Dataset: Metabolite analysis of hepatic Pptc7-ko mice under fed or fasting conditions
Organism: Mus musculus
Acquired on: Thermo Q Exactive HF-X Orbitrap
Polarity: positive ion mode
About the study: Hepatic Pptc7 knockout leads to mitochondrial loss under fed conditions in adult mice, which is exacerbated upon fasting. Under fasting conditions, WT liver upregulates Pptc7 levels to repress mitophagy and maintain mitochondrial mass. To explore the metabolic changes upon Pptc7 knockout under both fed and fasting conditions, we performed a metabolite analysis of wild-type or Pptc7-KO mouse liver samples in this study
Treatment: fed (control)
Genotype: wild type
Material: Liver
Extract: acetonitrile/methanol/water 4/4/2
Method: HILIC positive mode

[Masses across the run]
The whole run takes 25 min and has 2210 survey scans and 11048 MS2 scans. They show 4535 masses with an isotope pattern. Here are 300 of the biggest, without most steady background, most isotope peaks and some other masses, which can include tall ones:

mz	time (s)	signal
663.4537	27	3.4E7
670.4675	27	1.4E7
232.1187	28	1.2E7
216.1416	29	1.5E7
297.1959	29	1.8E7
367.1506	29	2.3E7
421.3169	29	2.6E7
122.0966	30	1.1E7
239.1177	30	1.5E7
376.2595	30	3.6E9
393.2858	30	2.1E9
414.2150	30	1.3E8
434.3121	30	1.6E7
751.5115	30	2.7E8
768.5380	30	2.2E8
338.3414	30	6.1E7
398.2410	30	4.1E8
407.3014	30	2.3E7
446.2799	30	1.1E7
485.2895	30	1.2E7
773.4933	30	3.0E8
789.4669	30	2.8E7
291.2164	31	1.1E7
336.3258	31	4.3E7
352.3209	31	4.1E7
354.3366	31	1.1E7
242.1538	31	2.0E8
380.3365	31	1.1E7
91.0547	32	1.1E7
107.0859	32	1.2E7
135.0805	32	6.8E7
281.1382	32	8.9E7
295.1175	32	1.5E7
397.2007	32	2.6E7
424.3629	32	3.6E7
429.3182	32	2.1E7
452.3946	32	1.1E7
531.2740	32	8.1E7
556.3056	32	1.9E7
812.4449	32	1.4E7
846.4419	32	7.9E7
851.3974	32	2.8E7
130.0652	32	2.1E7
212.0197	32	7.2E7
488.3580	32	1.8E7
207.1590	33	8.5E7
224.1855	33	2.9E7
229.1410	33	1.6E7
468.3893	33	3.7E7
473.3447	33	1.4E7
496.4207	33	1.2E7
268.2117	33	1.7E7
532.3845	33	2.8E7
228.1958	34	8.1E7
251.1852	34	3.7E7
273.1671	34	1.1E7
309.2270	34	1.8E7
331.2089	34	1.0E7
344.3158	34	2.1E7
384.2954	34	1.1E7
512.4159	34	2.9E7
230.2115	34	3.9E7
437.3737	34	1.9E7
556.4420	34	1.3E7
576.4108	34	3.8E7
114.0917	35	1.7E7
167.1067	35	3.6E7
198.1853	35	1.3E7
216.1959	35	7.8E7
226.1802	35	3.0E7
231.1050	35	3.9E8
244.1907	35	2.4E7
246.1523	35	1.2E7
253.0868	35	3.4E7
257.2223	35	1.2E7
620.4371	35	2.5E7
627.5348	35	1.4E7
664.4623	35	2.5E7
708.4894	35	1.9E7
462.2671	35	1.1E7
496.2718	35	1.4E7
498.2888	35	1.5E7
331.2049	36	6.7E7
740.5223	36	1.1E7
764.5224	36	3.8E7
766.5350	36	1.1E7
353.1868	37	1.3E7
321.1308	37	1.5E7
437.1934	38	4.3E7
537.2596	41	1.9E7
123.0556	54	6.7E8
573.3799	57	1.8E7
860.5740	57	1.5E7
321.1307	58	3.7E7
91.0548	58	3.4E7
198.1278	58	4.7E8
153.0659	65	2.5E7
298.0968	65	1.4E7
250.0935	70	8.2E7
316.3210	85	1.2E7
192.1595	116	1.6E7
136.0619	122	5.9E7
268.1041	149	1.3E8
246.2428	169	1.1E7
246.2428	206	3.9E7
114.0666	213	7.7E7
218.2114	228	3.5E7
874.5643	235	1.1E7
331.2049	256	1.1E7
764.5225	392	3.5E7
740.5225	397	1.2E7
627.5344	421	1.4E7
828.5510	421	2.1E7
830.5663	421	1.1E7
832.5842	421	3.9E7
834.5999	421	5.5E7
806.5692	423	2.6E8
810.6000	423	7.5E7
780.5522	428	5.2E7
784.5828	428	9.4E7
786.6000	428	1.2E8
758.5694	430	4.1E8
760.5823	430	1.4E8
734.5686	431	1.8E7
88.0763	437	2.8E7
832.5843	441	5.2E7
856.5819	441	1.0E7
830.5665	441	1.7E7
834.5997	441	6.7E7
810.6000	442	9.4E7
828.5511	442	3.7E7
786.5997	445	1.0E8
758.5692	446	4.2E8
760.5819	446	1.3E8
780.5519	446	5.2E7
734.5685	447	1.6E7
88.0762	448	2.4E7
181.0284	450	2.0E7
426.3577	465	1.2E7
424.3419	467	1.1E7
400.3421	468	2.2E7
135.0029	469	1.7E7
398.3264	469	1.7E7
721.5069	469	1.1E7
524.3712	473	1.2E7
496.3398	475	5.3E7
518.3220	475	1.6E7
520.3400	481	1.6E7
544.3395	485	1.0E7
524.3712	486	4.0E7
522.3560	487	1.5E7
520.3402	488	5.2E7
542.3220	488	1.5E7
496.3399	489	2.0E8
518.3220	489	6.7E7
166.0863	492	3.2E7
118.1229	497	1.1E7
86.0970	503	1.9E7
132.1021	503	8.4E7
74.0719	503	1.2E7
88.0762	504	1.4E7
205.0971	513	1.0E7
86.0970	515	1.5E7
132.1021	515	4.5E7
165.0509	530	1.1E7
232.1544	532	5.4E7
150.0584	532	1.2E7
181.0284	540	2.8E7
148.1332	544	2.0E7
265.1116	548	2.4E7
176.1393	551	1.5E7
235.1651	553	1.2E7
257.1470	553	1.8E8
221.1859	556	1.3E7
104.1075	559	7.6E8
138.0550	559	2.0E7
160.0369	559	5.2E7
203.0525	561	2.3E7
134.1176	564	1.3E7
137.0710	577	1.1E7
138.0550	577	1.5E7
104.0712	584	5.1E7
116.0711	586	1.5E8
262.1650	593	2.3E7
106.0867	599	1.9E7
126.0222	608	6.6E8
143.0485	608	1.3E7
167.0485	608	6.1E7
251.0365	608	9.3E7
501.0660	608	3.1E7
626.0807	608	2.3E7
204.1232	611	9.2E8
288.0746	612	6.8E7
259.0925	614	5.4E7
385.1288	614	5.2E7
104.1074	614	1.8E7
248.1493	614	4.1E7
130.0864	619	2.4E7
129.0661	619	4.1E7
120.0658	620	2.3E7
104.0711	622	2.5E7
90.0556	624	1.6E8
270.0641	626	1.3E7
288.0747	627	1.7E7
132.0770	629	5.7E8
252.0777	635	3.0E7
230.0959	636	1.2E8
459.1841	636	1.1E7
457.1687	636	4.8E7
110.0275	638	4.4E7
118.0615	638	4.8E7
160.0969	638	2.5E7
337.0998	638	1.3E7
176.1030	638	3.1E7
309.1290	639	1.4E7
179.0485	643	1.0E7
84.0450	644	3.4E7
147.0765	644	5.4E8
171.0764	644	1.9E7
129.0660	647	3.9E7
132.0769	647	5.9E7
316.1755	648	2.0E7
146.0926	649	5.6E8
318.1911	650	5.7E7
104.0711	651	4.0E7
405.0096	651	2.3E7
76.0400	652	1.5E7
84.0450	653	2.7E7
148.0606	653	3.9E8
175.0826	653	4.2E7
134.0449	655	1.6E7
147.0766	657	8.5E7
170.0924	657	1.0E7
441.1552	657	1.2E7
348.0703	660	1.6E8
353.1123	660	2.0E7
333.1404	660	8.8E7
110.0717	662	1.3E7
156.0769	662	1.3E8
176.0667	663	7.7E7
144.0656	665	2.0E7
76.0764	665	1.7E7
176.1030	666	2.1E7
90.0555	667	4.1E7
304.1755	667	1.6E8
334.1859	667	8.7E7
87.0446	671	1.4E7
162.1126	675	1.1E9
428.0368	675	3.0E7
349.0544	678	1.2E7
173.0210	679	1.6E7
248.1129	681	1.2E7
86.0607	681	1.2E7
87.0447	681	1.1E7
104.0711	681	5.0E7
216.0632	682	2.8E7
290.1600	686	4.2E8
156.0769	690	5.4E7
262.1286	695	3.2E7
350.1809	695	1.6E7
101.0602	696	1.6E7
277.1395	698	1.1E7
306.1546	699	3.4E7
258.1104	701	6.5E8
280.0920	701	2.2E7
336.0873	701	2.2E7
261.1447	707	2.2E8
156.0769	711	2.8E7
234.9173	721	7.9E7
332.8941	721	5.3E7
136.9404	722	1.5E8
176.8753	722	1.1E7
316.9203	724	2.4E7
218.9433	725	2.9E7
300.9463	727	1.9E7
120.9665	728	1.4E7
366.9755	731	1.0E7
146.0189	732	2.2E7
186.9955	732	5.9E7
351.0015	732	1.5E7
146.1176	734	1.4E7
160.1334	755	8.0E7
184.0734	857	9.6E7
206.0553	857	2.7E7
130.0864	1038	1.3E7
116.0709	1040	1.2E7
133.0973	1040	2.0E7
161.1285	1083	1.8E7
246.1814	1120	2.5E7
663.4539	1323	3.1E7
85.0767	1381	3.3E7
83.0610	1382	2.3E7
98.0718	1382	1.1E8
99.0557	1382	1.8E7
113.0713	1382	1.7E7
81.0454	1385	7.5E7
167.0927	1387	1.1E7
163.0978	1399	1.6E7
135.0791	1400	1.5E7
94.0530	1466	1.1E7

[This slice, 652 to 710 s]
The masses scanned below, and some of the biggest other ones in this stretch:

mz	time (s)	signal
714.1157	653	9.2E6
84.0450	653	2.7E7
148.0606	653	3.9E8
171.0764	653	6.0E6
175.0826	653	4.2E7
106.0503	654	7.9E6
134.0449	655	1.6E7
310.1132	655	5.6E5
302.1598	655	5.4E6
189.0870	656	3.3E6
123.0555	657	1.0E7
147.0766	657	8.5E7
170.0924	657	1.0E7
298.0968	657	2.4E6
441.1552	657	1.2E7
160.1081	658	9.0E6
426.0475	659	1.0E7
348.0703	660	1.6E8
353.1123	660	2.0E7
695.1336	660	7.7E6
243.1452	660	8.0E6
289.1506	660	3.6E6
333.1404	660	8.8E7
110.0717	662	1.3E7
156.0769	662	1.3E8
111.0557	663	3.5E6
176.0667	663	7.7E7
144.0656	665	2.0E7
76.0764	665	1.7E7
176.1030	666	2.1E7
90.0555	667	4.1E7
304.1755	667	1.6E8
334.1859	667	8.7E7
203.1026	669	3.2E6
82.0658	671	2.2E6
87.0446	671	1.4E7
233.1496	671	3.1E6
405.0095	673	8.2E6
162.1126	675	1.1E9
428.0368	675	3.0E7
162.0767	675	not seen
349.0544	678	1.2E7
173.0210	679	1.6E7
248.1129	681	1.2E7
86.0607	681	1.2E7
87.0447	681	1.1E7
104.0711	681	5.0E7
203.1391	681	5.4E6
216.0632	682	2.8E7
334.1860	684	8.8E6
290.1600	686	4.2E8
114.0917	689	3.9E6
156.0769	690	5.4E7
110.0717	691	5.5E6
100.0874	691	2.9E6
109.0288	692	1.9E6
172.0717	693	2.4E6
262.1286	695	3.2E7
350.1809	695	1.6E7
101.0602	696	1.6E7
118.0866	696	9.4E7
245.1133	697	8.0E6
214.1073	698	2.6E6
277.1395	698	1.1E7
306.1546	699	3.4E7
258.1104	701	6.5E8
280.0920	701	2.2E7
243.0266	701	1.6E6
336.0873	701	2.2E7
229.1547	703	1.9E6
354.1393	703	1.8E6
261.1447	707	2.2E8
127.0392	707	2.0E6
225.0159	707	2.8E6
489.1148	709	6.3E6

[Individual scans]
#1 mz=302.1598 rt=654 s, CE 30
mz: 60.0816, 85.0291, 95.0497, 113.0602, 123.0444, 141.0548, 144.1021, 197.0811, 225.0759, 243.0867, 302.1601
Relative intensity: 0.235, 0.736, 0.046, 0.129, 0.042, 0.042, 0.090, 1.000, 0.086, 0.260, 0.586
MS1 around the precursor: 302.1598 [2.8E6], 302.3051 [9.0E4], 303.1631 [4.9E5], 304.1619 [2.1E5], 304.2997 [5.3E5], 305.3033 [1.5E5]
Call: Level 3: CAR 7:2;O2 | C14H23NO6 | [M+H]+. The places of the oxygens and of any double bond are not determined.
Peak assignments:
- 302.1601 C14H24NO6+ precursor
- 243.0867 C11H15O6+ loss of C3H9N
- 225.0759 C11H13O5+
- 197.0811 C10H13O4+ loss of C4H11NO2
- 144.1021 C7H14NO2+ loss of C7H10O4
- 141.0548 C7H9O3+ loss of C7H15NO3
- 123.0444 C7H7O2+ loss of C7H17NO4
- 113.0602 C6H9O2+ loss of C8H15NO4
- 95.0497 C6H7O+
- 85.0291 C4H5O2+
- 60.0816 C3H10N+

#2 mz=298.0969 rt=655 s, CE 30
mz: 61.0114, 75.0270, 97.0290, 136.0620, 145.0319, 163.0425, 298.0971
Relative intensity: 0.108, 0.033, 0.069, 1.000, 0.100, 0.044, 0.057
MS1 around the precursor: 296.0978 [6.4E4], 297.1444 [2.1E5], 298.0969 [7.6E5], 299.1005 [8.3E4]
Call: Level 2: 5'-methylthioadenosine | C11H15N5O3S | [M+H]+ | CSCC1OC(n2cnc3c(N)ncnc32)C(O)C1O. Compound class: Nucleosides, nucleotides, and analogues / 5-deoxyribonucleosides.
Peak assignments:
- 298.0971 C11H16N5O3S+ precursor
- 163.0425 C6H11O3S+ from *C1OC(CSC)C(O)C1O
- 145.0319 C6H9O2S+ loss of C5H7N5O
- 136.0620 C5H6N5+ protonated adenine
- 97.0290 C5H5O2+
- 75.0270 C3H7S+
- 61.0114 C2H5S+

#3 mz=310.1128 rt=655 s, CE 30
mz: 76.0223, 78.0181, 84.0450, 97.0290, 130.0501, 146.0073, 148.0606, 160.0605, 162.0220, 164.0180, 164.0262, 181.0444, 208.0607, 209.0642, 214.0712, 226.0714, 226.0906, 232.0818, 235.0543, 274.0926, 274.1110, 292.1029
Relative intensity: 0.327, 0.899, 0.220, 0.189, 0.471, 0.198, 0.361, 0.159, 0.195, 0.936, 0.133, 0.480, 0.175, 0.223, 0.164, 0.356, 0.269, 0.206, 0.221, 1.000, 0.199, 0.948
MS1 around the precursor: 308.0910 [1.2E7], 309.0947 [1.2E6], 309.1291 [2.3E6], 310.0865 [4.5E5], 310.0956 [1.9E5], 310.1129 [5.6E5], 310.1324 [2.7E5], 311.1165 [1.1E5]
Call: Ion formula C11H20NO9+; adduct and structure open. Estimated probability 0.98.
Possible structures for C11H19NO9 [M+H]+ (probability):
- Aceneuramic acid, CC(=O)NC(C(O)CC(=O)C(=O)O)C(O)C(O)C(O)CO, p=0.10
- O=CC(NC(CCC(=O)O)C(=O)O)C(O)C(O)C(O)CO, p=0.08
- other, p=0.82
Peak assignments:
- 292.1029 C11H18NO8+ loss of H2O
- 274.0926 C11H16NO7+ loss of 2 H2O
- 232.0818 C9H14NO6+ loss of C2H6O3
- 226.0714 C10H12NO5+
- 214.0712 C9H12NO5+
- 208.0607 C10H10NO4+
- 160.0605 C6H10NO4+ loss of C5H10O5
- 148.0606 C5H10NO4+ loss of C6H10O5
- 130.0501 C5H8NO3+ loss of C6H12O6
- 97.0290 C5H5O2+
- 84.0450 C4H6NO+
- 78.0181 CH4NO3+

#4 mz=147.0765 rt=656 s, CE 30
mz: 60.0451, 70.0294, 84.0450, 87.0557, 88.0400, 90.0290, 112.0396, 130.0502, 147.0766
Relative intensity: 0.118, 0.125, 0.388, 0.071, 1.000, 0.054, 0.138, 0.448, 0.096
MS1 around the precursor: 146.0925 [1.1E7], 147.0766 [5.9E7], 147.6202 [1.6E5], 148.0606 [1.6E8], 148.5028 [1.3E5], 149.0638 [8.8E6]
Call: Ion C5H11N2O3+, likely [M+H]+ of C5H10N2O3; structure open. Estimated probability 0.96.
Peak assignments:
- 147.0766 C5H11N2O3+ precursor
- 130.0502 C5H8NO3+ loss of NH3
- 112.0396 C5H6NO2+ loss of H2O + NH3
- 88.0400 C3H6NO2+ loss of C2H5NO
- 87.0557 C3H7N2O+ loss of C2H4O2
- 84.0450 C4H6NO+ loss of CH5NO2
- 70.0294 C3H4NO+ loss of C2H7NO2
- 60.0451 C2H6NO+ loss of C3H5NO2

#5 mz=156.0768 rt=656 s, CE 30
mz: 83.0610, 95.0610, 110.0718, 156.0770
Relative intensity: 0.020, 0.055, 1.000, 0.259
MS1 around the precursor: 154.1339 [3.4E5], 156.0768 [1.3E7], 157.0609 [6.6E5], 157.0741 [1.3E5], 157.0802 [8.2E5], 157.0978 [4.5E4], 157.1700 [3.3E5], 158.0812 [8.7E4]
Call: C6H9N3O2, seen as [M+H]+; assigned to histidine, NC(Cc1c[nH]cn1)C(=O)O. Estimated probability 0.91. Likely class: Carboxylic acids and derivatives.
Possible structures for C6H9N3O2 [M+H]+ (probability):
- histidine, NC(Cc1c[nH]cn1)C(=O)O, p=0.91
- other, p=0.09
Peak assignments:
- 156.0770 C6H10N3O2+ precursor
- 110.0718 C5H8N3+ histidine immonium
- 95.0610 C5H7N2+ loss of CH3NO2

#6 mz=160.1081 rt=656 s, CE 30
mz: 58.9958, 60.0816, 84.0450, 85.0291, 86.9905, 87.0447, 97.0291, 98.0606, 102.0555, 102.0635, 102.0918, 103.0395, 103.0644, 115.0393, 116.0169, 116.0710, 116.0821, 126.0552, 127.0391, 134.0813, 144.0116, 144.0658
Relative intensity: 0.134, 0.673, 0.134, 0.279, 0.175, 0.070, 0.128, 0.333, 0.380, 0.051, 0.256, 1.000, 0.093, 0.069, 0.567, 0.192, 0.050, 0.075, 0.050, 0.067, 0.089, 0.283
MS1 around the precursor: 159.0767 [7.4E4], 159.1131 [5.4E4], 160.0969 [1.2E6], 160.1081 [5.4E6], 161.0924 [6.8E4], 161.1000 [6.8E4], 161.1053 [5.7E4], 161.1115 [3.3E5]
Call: Ion formula C6H14N3O2+; adduct and structure open. A better scan would help confirm this. Some main peaks are unassigned, so the spectrum may be mixed.

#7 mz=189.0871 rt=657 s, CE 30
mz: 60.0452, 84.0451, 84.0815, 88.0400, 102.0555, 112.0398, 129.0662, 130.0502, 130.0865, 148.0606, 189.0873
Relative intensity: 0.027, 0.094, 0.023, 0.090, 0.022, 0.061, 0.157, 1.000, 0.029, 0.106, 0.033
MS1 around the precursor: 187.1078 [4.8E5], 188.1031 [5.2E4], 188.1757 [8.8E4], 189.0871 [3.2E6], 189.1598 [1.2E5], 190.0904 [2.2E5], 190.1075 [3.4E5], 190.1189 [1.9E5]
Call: [M+H]+ of C7H12N2O4, probably Aceglutamide, CC(=O)NC(CCC(N)=O)C(=O)O. Estimated probability 0.76. Likely class: Carboxylic acids and derivatives.
Possible structures for C7H12N2O4 [M+H]+ (probability):
- Aceglutamide, CC(=O)NC(CCC(N)=O)C(=O)O, p=0.76
- other, p=0.24
Peak assignments:
- 189.0873 C7H13N2O4+ precursor
- 148.0606 C5H10NO4+ loss of C2H3N
- 130.0502 C5H8NO3+ loss of C2H5NO
- 129.0662 C5H9N2O2+ loss of C2H4O2
- 112.0398 C5H6NO2+ loss of C2H7NO2
- 88.0400 C3H6NO2+ loss of C4H7NO2
- 84.0451 C4H6NO+ loss of C3H7NO3

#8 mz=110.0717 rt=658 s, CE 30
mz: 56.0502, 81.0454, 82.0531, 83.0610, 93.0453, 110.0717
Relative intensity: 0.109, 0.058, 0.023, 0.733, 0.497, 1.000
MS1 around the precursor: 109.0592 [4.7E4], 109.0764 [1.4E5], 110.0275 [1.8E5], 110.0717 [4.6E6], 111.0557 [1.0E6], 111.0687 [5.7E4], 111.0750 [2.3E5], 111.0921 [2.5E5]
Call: Elutes with scan 5, whose fragments include this mass, so it may be a piece formed before the scan. Without that clue: Ion formula C5H8N3+; adduct and structure open. May be an in-source fragment. Estimated probability 1.00.
Peak assignments:
- 110.0717 C5H8N3+ precursor
- 93.0453 C5H5N2+ loss of NH3
- 83.0610 C4H7N2+ loss of HCN
- 81.0454 C4H5N2+ loss of CH3N
- 56.0502 C3H6N+ loss of C2H2N2

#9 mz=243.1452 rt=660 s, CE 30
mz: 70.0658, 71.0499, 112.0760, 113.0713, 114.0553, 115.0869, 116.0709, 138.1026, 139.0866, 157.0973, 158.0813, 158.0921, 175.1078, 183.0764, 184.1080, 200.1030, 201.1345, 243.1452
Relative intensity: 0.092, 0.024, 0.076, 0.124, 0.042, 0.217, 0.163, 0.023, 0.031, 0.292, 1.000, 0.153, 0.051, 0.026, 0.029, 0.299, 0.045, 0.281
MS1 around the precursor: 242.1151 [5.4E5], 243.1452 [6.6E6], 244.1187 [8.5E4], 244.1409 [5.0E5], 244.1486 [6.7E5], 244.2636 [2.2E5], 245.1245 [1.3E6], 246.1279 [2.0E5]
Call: Ion C10H19N4O3+, likely [M+H]+ of C10H18N4O3; structure open. Estimated probability 0.76. Likely class: Carboxylic acids and derivatives.
Peak assignments:
- 243.1452 C10H19N4O3+ precursor
- 201.1345 C8H17N4O2+ loss of C2H2O
- 200.1030 C8H14N3O3+ loss of C2H5N
- 175.1078 C7H15N2O3+ loss of C3H4N2
- 158.0921 C6H12N3O2+ loss of C4H7NO
- 158.0813 C7H12NO3+ loss of C3H7N3
- 157.0973 C7H13N2O2+ loss of C3H6N2O
- 116.0709 C5H10NO2+ loss of C5H9N3O
- 115.0869 C5H11N2O+ loss of C5H8N2O2
- 114.0553 C5H8NO2+ loss of C5H11N3O
- 113.0713 C5H9N2O+ loss of C5H10N2O2
- 112.0760 C6H10NO+ loss of C4H9N3O2
- 70.0658 C4H8N+ loss of C6H11N3O3

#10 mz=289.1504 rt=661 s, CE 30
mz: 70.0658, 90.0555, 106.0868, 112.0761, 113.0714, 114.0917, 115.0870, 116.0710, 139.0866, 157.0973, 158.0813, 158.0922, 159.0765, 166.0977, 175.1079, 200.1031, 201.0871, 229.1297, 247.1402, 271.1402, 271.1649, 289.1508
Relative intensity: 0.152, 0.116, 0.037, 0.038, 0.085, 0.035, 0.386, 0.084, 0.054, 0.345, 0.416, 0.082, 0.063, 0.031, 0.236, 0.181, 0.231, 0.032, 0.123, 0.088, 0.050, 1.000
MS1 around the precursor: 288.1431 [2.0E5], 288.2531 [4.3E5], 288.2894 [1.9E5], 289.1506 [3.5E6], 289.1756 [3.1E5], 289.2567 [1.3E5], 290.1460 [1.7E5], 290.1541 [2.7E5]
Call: Ion C11H21N4O5+, likely [M+H]+ of C11H20N4O5; structure open. Estimated probability 0.90. Likely class: Carboxylic acids and derivatives.
Peak assignments:
- 289.1508 C11H21N4O5+ precursor
- 271.1402 C11H19N4O4+ loss of H2O
- 247.1402 C9H19N4O4+ loss of C2H2O
- 229.1297 C9H17N4O3+ loss of C2H4O2
- 201.0871 C8H13N2O4+ loss of C3H8N2O
- 200.1031 C8H14N3O3+ loss of C3H7NO2
- 175.1079 C7H15N2O3+ loss of C4H6N2O2
- 166.0977 C8H12N3O+ loss of C3H9NO4
- 159.0765 C6H11N2O3+ loss of C5H10N2O2
- 158.0922 C6H12N3O2+ loss of C5H9NO3
- 158.0813 C7H12NO3+ loss of C4H9N3O2
- 157.0973 C7H13N2O2+ loss of C4H8N2O3
- 139.0866 C7H11N2O+ loss of C4H10N2O4
- 116.0710 C5H10NO2+ loss of C6H11N3O3
- 115.0870 C5H11N2O+ loss of C6H10N2O4
- 114.0917 C6H12NO+ loss of C5H9N3O4
- 113.0714 C5H9N2O+ loss of C6H12N2O4
- 112.0761 C6H10NO+ loss of C5H11N3O4
- 106.0868 C4H12NO2+ loss of C7H9N3O3
- 90.0555 C3H8NO2+ loss of C8H13N3O3
- 70.0658 C4H8N+

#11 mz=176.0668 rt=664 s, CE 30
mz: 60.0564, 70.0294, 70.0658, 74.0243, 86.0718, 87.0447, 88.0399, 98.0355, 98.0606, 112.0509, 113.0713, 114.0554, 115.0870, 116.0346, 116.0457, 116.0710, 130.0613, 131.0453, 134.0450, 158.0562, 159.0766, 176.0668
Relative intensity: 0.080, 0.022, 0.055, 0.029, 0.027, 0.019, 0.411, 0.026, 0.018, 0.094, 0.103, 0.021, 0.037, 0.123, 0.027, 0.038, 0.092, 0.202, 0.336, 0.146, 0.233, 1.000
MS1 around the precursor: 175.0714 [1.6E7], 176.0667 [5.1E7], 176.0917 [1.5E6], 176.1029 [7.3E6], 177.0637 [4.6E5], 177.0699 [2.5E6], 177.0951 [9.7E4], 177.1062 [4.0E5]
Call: [M+H]+, C5H9N3O4, N=C(N)NC(CC(=O)O)C(=O)O, Guanidinosuccinate [level 2] Isomers are not excluded. Belongs to Carboxylic acids and derivatives.
Peak assignments:
- 176.0668 C5H10N3O4+ precursor
- 158.0562 C5H8N3O3+ loss of H2O
- 134.0450 C4H8NO4+ loss of CH2N2
- 131.0453 C4H7N2O3+ loss of CH3NO
- 130.0613 C4H8N3O2+ loss of CH2O2
- 116.0457 C3H6N3O2+ loss of C2H4O2
- 116.0346 C4H6NO3+ loss of CH4N2O
- 112.0509 C4H6N3O+ loss of CH2O2 + H2O
- 98.0355 C3H4N3O+ loss of C2H6O3
- 88.0399 C3H6NO2+ loss of C2H4N2O2
- 86.0718 C3H8N3+ loss of C2H2O4
- 74.0243 C2H4NO2+ loss of C3H6N2O2
- 70.0294 C3H4NO+ loss of C2H6N2O3

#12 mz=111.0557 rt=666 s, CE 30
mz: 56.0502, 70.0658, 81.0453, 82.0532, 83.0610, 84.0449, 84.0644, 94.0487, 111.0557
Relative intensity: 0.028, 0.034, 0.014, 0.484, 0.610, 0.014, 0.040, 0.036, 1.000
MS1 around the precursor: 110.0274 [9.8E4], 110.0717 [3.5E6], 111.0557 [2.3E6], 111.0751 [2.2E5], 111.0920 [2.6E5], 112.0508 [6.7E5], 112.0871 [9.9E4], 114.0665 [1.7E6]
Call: Ion C5H7N2O+, likely [M+H]+ of C5H6N2O; structure open. Estimated probability 0.98. Likely class: Azoles.
Possible structures for C5H6N2O [M+H]+ (probability):
- Imidazole-4-acetaldehyde, O=CCc1c[nH]cn1, p=0.48
- other, p=0.52
Peak assignments:
- 111.0557 C5H7N2O+ precursor
- 83.0610 C4H7N2+ loss of CO
- 56.0502 C3H6N+ loss of C2HNO

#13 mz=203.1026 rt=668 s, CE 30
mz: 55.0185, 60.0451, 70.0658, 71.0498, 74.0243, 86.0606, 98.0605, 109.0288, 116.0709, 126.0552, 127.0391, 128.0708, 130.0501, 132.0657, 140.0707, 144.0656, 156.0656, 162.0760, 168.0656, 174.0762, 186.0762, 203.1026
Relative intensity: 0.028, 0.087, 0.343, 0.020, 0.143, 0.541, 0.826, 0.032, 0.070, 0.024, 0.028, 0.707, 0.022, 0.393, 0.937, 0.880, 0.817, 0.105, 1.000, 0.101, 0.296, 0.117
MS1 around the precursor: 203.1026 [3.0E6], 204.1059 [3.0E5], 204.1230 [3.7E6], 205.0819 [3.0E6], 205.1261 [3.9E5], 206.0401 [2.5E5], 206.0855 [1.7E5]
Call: Ion C8H15N2O4+, likely [M+H]+ of C8H14N2O4; structure open. Estimated probability 0.71. Likely class: Carboxylic acids and derivatives.
Possible structures for C8H14N2O4 [M+H]+ (probability):
- 2-acetamido-6-amino-4-oxohexanoic acid, CC(=O)NC(CC(=O)CCN)C(=O)O, p=0.20
- CC(=O)NC(=O)CCCC(N)C(=O)O (in silico), p=0.03
- other, p=0.77
Peak assignments:
- 203.1026 C8H15N2O4+ precursor
- 186.0762 C8H12NO4+ loss of NH3
- 174.0762 C7H12NO4+ loss of CH3N
- 168.0656 C8H10NO3+ loss of H2O + NH3
- 162.0760 C6H12NO4+ loss of C2H3N
- 156.0656 C7H10NO3+ loss of CH5NO
- 144.0656 C6H10NO3+ loss of C2H5NO
- 140.0707 C7H10NO2+ loss of CH5NO2
- 132.0657 C5H10NO3+ loss of C3H5NO
- 128.0708 C6H10NO2+ loss of C2H5NO2
- 116.0709 C5H10NO2+ loss of C3H5NO2
- 98.0605 C5H8NO+ loss of C3H7NO3
- 86.0606 C4H8NO+ loss of C4H7NO3
- 74.0243 C2H4NO2+ loss of C6H11NO2
- 70.0658 C4H8N+ loss of C4H7NO4
- 60.0451 C2H6NO+ loss of C6H9NO3

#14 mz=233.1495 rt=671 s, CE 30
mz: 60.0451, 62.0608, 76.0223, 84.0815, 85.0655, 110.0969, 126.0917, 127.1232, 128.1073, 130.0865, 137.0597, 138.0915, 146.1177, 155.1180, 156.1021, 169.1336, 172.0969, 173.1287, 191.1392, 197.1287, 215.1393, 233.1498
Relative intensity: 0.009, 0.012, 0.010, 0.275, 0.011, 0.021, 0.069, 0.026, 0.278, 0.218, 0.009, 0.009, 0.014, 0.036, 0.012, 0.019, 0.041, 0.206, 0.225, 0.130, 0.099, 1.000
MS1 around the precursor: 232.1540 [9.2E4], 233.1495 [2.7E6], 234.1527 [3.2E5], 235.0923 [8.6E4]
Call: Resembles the [M+H]+ spectrum of a known compound (CCCNCCCCC(NC(C)=O)C(=O)O, m/z 231.1703); the precursor differs by +O -CH2. So [M+H]+ of C10H20N2O4.
Peak assignments:
- 233.1498 C10H21N2O4+ precursor
- 215.1393 C10H19N2O3+ loss of H2O
- 197.1287 C10H17N2O2+ loss of 2 H2O
- 191.1392 C8H19N2O3+ loss of C2H2O
- 173.1287 C8H17N2O2+ loss of C2H4O2
- 172.0969 C8H14NO3+ loss of C2H7NO
- 156.1021 C8H14NO2+ loss of C2H7NO2
- 146.1177 C7H16NO2+ loss of C3H5NO2
- 130.0865 C6H12NO2+ loss of C4H9NO2
- 128.1073 C7H14NO+ loss of C3H7NO3
- 126.0917 C7H12NO+ loss of C3H9NO3
- 85.0655 C5H9O+ loss of C5H12N2O3
- 84.0815 C5H10N+ loss of C5H11NO4

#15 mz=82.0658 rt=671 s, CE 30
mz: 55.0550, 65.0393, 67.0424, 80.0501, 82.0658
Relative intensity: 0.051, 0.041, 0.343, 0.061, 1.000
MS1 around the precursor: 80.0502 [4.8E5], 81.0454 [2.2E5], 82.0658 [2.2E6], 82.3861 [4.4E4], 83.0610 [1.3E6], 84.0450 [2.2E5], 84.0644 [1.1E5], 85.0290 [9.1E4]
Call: Ion formula C5H8N+; adduct and structure open. Estimated probability 0.92.
Possible structures for C5H7N [M+H]+ (probability):
- 2-Methyl-1H-pyrrole, Cc1ccc[nH]1, p=0.14
- 1-Methylpyrrole, Cn1cccc1, p=0.06
- other, p=0.80
Peak assignments:
- 82.0658 C5H8N+ precursor
- 65.0393 C5H5+ loss of NH3
- 55.0550 C4H7+ loss of HCN

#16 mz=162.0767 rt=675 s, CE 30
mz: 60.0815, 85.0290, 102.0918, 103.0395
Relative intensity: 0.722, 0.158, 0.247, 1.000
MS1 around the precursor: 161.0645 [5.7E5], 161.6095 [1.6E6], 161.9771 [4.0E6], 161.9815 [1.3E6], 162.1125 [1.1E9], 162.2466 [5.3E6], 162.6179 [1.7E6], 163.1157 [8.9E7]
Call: Ion formula C6H12NO4+; adduct and structure open. Estimated probability 1.00.
Possible structures for C6H11NO4 [M+H]+ (probability):
- 3-aminoadipic acid, NC(CCC(=O)O)CC(=O)O, p=0.05
- Aminoadipate, NC(CCCC(=O)O)C(=O)O, p=0.04
- 6-amino-4-hydroxy-6-oxohexanoic acid, NC(=O)CC(O)CCC(=O)O, p=0.04
- other, p=0.87
Peak assignments:
- 103.0395 C4H7O3+ loss of C2H5NO
- 85.0290 C4H5O2+ loss of C2H7NO2
- 60.0815 C3H10N+ loss of C3H2O4

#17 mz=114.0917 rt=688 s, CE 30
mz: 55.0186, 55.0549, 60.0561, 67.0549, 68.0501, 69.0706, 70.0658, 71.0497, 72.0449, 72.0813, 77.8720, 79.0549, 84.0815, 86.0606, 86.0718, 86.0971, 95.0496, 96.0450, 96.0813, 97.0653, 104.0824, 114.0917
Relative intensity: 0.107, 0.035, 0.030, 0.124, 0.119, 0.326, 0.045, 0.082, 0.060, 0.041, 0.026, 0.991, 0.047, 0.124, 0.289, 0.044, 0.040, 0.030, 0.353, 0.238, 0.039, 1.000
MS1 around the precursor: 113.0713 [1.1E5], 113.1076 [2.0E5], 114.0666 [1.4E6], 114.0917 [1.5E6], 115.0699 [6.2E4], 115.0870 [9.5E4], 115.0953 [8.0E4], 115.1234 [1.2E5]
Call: Ion formula C6H12NO+; adduct and structure open. Estimated probability 1.00.
Peak assignments:
- 114.0917 C6H12NO+ precursor
- 97.0653 C6H9O+ loss of NH3
- 96.0813 C6H10N+ loss of H2O
- 86.0971 C5H12N+ loss of CO
- 86.0606 C4H8NO+ loss of C2H4
- 84.0815 C5H10N+ loss of CH2O
- 79.0549 C6H7+ loss of H2O + NH3
- 72.0813 C4H10N+ loss of C2H2O
- 72.0449 C3H6NO+ loss of C3H6
- 71.0497 C4H7O+ loss of C2H5N
- 70.0658 C4H8N+ loss of C2H4O
- 69.0706 C5H9+ loss of CH3NO
- 68.0501 C4H6N+ loss of C2H6O
- 67.0549 C5H7+ loss of CH5NO
- 55.0186 C3H3O+ loss of C3H9N

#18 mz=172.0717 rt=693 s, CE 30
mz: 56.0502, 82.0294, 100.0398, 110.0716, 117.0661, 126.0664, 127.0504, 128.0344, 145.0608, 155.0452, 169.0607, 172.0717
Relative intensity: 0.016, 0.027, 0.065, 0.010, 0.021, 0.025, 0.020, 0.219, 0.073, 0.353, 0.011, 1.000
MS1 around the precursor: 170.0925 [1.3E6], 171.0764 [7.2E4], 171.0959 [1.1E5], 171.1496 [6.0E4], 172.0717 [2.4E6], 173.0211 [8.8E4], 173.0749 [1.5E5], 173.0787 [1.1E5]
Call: Ion formula C6H10N3O3+; adduct and structure open. Estimated probability 0.99.
Peak assignments:
- 172.0717 C6H10N3O3+ precursor
- 155.0452 C6H7N2O3+ loss of NH3
- 145.0608 C5H9N2O3+ loss of HCN
- 128.0344 C5H6NO3+ loss of CH4N2
- 127.0504 C5H7N2O2+ loss of CH3NO
- 126.0664 C5H8N3O+ loss of CH2O2
- 117.0661 C4H9N2O2+ loss of C2HNO
- 100.0398 C4H6NO2+ loss of C2H4N2O
- 82.0294 C4H4NO+ loss of C2H6N2O2
- 56.0502 C3H6N+ loss of C3H4N2O3

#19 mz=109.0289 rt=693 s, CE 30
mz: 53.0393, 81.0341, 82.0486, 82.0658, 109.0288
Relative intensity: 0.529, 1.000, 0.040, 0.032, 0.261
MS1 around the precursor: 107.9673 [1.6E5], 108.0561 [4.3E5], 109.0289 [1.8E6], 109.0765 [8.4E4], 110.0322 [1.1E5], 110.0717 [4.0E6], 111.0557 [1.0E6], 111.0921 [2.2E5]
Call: Ion formula C6H5O2+; adduct and structure open. Estimated probability 1.00.
Possible structures (probability):
- 5-Hydroxymethyl-2-furancarboxaldehyde, O=Cc1ccc(CO)o1 as [M+H-H2O]+, p=0.07
- 1,4-benzoquinone, O=C1C=CC(=O)C=C1 as [M+H]+, p=0.06
- O=CC1=CC=C1C=O as [M+H]+ (in silico), p=0.03
- other, p=0.84
Peak assignments:
- 109.0288 C6H5O2+ precursor
- 81.0341 C5H5O+ loss of CO
- 53.0393 C4H5+ loss of C2O2

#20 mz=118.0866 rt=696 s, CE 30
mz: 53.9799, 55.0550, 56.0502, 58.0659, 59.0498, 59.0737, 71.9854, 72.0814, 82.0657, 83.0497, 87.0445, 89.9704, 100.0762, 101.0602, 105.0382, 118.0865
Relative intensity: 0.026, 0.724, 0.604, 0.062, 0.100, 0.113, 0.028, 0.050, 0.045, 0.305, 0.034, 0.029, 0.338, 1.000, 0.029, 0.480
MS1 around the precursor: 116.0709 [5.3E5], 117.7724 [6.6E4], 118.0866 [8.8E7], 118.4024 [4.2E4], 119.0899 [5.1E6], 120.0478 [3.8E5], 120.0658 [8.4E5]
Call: Ion formula C5H12NO2+; adduct and structure open. Estimated probability 1.00. Likely class: Fatty Acyls. May be an in-source fragment.
Peak assignments:
- 118.0865 C5H12NO2+ precursor
- 101.0602 C5H9O2+ loss of NH3
- 100.0762 C5H10NO+ loss of H2O
- 83.0497 C5H7O+ loss of H2O + NH3
- 82.0657 C5H8N+ loss of 2 H2O
- 72.0814 C4H10N+ loss of CH2O2
- 59.0498 C3H7O+ loss of C2H5NO
- 58.0659 C3H8N+ loss of C2H4O2
- 56.0502 C3H6N+ loss of C2H6O2
- 55.0550 C4H7+ loss of CH5NO2

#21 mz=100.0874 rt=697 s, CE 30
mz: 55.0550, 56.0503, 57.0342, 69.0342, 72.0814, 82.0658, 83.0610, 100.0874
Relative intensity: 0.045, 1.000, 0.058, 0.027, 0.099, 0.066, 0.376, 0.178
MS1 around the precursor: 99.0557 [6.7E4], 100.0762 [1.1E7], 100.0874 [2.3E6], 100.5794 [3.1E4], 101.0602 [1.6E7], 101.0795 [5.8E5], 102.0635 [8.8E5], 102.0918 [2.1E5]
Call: Ion C4H10N3+, likely [M+H]+ of C4H9N3; structure open. Estimated probability 0.95.
Possible structures for C4H9N3 [M+H]+ (probability):
- 2,4-diaminobutanenitrile, N#CC(N)CCN, p=0.11
- other, p=0.89
Peak assignments:
- 100.0874 C4H10N3+ precursor
- 83.0610 C4H7N2+ loss of NH3
- 56.0503 C3H6N+ loss of CH4N2

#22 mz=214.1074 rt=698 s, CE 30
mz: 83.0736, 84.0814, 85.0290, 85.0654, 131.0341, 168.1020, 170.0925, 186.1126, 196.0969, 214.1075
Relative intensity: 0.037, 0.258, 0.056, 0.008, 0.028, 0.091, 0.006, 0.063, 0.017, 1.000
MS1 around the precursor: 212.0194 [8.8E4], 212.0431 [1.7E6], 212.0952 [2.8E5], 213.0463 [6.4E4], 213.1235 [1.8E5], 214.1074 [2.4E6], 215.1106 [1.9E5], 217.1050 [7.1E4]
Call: Ion formula C10H16NO4+; adduct and structure open. Estimated probability 1.00. Likely class: Carboxylic acids and derivatives.
Peak assignments:
- 214.1075 C10H16NO4+ precursor
- 196.0969 C10H14NO3+ loss of H2O
- 186.1126 C9H16NO3+ loss of CO
- 168.1020 C9H14NO2+ loss of CH2O2
- 131.0341 C5H7O4+ loss of C5H9N
- 85.0290 C4H5O2+ loss of C6H11NO2
- 84.0814 C5H10N+ loss of C5H6O4

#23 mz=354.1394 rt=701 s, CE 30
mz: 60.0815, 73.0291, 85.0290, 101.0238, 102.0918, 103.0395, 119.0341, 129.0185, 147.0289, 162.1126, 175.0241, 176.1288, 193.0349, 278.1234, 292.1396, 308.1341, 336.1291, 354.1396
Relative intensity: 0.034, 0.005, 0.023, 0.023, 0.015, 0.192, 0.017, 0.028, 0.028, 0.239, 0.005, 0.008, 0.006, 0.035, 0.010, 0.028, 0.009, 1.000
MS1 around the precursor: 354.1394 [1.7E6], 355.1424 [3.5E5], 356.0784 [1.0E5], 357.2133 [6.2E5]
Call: Ion C13H24NO10+, likely [M+H]+ of C13H23NO10; structure open. Estimated probability 0.95.
Possible structures for C13H23NO10 [M+H]+ (probability):
- C[N+](C)(C)CC(CC(=O)[O-])OC(=O)C(O)C(O)C(O)C(O)C(=O)O (in silico), p=0.17
- other, p=0.83
Peak assignments:
- 354.1396 C13H24NO10+ precursor
- 308.1341 C12H22NO8+ loss of CH2O2
- 292.1396 C12H22NO7+ loss of CH2O3
- 278.1234 C11H20NO7+ loss of C2H4O3
- 162.1126 C7H16NO3+ loss of C6H8O7
- 147.0289 C5H7O5+
- 129.0185 C5H5O4+
- 119.0341 C4H7O4+
- 103.0395 C4H7O3+
- 102.0918 C5H12NO+
- 101.0238 C4H5O3+
- 85.0290 C4H5O2+
- 60.0815 C3H10N+

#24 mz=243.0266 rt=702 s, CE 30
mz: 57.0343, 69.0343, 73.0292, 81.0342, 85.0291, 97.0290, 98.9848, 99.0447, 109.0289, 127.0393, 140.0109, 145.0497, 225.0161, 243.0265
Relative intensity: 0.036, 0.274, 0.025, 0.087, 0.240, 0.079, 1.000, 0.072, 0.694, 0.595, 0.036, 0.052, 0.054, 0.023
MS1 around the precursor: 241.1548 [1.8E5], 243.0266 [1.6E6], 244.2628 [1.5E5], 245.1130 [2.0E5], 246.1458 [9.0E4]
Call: Ion formula C6H12O8P+; adduct and structure open. Estimated probability 1.00. Likely class: Organooxygen compounds.
Peak assignments:
- 243.0265 C6H12O8P+ precursor
- 225.0161 C6H10O7P+ loss of H2O
- 145.0497 C6H9O4+ loss of H3PO4
- 127.0393 C6H7O3+
- 109.0289 C6H5O2+
- 99.0447 C5H7O2+ loss of CH5O6P
- 98.9848 H4O4P+ loss of C6H8O4
- 97.0290 C5H5O2+
- 85.0291 C4H5O2+ loss of C2H7O6P
- 81.0342 C5H5O+
- 69.0343 C4H5O+ loss of C2H7O7P

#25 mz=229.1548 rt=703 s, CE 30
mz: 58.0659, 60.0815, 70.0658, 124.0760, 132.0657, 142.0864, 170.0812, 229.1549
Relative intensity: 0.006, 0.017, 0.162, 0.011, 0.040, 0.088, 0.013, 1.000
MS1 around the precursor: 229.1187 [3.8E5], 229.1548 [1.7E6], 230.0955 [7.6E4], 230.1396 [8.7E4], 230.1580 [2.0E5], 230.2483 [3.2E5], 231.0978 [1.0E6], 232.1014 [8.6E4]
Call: Ion formula C11H21N2O3+; adduct and structure open. Estimated probability 0.99. Likely class: Carboxylic acids and derivatives.
Peak assignments:
- 229.1549 C11H21N2O3+ precursor
- 170.0812 C8H12NO3+ loss of C3H9N
- 142.0864 C7H12NO2+ loss of C4H9NO
- 132.0657 C5H10NO3+ loss of C6H11N
- 124.0760 C7H10NO+ loss of C4H11NO2
- 70.0658 C4H8N+ loss of C7H13NO3
- 60.0815 C3H10N+ loss of C8H11NO3

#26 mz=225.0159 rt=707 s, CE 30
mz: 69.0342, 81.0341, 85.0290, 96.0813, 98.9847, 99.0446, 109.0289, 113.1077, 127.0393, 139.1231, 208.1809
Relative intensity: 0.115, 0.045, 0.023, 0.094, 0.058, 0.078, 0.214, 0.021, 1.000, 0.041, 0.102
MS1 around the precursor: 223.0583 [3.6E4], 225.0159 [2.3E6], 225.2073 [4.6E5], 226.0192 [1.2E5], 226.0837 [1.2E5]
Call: Ion formula C6H10O7P+; adduct and structure open. Estimated probability 1.00.
Peak assignments:
- 127.0393 C6H7O3+ loss of H3PO4
- 109.0289 C6H5O2+
- 99.0446 C5H7O2+ loss of CH3O5P
- 98.9847 H4O4P+ loss of C6H6O3
- 81.0341 C5H5O+ loss of CH5O6P
- 69.0342 C4H5O+ loss of C2H5O6P

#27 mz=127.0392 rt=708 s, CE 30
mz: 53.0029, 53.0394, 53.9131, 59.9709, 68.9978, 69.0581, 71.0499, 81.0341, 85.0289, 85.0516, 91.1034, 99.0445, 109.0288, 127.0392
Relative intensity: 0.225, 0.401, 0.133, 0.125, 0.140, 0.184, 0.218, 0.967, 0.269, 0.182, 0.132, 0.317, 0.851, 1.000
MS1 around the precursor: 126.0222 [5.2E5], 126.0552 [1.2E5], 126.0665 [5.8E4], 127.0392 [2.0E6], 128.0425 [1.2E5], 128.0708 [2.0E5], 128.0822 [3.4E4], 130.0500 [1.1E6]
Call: Elutes with scan 26, whose fragments include this mass, so it may be a piece broken off in the ion source. From this scan alone: Ion formula C6H7O3+; adduct and structure open. Estimated probability 1.00.
Peak assignments:
- 127.0392 C6H7O3+ precursor
- 109.0288 C6H5O2+ loss of H2O
- 99.0445 C5H7O2+ loss of CO
- 85.0289 C4H5O2+ loss of C2H2O
- 81.0341 C5H5O+ loss of CH2O2
- 71.0499 C4H7O+ loss of C2O2
- 68.9978 C3HO2+ loss of C3H6O
- 53.0394 C4H5+ loss of C2H2O3
- 53.0029 C3HO+ loss of C3H6O2

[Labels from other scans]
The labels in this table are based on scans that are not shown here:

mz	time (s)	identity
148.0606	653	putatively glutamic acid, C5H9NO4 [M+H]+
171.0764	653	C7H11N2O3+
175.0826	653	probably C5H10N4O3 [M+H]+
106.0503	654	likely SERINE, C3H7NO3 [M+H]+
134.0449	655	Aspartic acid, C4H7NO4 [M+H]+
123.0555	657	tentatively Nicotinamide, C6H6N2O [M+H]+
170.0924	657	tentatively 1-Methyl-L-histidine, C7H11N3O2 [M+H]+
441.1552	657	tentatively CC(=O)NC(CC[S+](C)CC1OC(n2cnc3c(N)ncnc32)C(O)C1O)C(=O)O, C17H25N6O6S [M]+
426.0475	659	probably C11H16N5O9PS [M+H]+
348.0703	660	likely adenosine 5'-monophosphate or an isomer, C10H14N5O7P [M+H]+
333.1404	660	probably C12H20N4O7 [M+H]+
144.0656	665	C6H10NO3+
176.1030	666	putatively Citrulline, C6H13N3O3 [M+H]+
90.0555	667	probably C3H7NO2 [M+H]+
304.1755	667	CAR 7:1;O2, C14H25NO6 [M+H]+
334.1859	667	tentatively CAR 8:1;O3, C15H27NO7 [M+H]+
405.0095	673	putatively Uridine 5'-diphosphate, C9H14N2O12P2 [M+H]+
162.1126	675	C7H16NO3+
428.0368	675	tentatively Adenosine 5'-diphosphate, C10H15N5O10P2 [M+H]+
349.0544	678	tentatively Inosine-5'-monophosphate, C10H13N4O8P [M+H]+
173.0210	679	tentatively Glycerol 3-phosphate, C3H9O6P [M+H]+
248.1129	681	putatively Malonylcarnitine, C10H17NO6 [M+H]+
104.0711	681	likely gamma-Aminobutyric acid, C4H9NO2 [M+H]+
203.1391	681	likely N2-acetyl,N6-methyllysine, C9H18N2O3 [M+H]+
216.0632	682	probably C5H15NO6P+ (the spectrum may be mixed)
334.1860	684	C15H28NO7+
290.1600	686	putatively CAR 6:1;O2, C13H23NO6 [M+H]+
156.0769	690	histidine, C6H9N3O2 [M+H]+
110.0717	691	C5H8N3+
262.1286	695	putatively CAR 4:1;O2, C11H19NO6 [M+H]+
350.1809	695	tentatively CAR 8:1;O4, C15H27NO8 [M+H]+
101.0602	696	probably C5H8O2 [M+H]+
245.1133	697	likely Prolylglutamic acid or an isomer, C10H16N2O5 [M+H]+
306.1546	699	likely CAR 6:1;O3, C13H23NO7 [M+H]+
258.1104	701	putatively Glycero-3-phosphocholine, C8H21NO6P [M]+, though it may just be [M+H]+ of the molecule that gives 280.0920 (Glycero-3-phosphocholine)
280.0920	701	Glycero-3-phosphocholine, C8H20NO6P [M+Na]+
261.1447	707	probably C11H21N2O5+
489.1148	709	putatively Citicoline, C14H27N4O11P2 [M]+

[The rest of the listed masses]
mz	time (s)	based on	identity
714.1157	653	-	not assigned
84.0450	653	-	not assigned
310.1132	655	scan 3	C11H20NO9+
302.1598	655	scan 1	CAR 7:2;O2, C14H23NO6 [M+H]+
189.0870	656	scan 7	likely Aceglutamide, C7H12N2O4 [M+H]+
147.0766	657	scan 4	probably C5H10N2O3 [M+H]+
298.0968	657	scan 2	putatively 5'-methylthioadenosine, C11H15N5O3S [M+H]+
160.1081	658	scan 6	probably C6H14N3O2+ (the spectrum may be mixed)
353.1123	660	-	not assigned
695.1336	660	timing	probably [2M+H]+ of the molecule that gives 348.0703 (likely adenosine 5'-monophosphate or an isomer)
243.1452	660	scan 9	probably C10H18N4O3 [M+H]+
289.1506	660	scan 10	probably C11H20N4O5 [M+H]+
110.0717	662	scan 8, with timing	C5H8N3+, probably an in-source fragment of the molecule that gives 156.0769 (histidine)
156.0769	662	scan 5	histidine, C6H9N3O2 [M+H]+
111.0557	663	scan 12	probably C5H6N2O [M+H]+
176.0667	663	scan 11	putatively Guanidinosuccinate, C5H9N3O4 [M+H]+
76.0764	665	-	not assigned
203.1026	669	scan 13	probably C8H14N2O4 [M+H]+
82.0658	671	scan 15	C5H8N+
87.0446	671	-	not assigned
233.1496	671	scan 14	probably C10H20N2O4 [M+H]+
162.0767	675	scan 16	C6H12NO4+ (not in the survey scan, so doubtful)
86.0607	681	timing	probably [M+H-H2O]+ of the molecule that gives 104.0711 (likely gamma-Aminobutyric acid)
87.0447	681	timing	probably [M+H-NH3]+ of the molecule that gives 104.0711 (likely gamma-Aminobutyric acid)
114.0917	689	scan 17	C6H12NO+
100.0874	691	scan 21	probably C4H9N3 [M+H]+
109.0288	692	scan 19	C6H5O2+
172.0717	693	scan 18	C6H10N3O3+
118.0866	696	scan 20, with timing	probably [M+NH4]+ of the molecule that gives 101.0602 (C5H8O2)
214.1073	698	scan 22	C10H16NO4+
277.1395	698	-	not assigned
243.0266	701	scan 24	C6H12O8P+
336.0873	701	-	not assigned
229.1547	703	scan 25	C11H21N2O3+
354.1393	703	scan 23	probably C13H23NO10 [M+H]+
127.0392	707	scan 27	C6H7O3+
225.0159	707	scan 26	C6H10O7P+

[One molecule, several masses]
- At 660 s, 2 masses probably come from one molecule, likely adenosine 5'-monophosphate or an isomer (C10H14N5O7P): 348.0703 [M+H]+ and 695.1336 [2M+H]+.
- At 662 s, 2 masses probably come from one molecule, histidine (C6H9N3O2): 156.0769 [M+H]+ and 110.0717 fragment.
- At 681 s, 3 masses probably come from one molecule, likely gamma-Aminobutyric acid (C4H9NO2): 104.0711 [M+H]+, 86.0607 [M+H-H2O]+ and 87.0447 [M+H-NH3]+.
- At 696 s, 2 masses probably come from one molecule, C5H8O2: 101.0602 [M+H]+ and 118.0866 [M+NH4]+.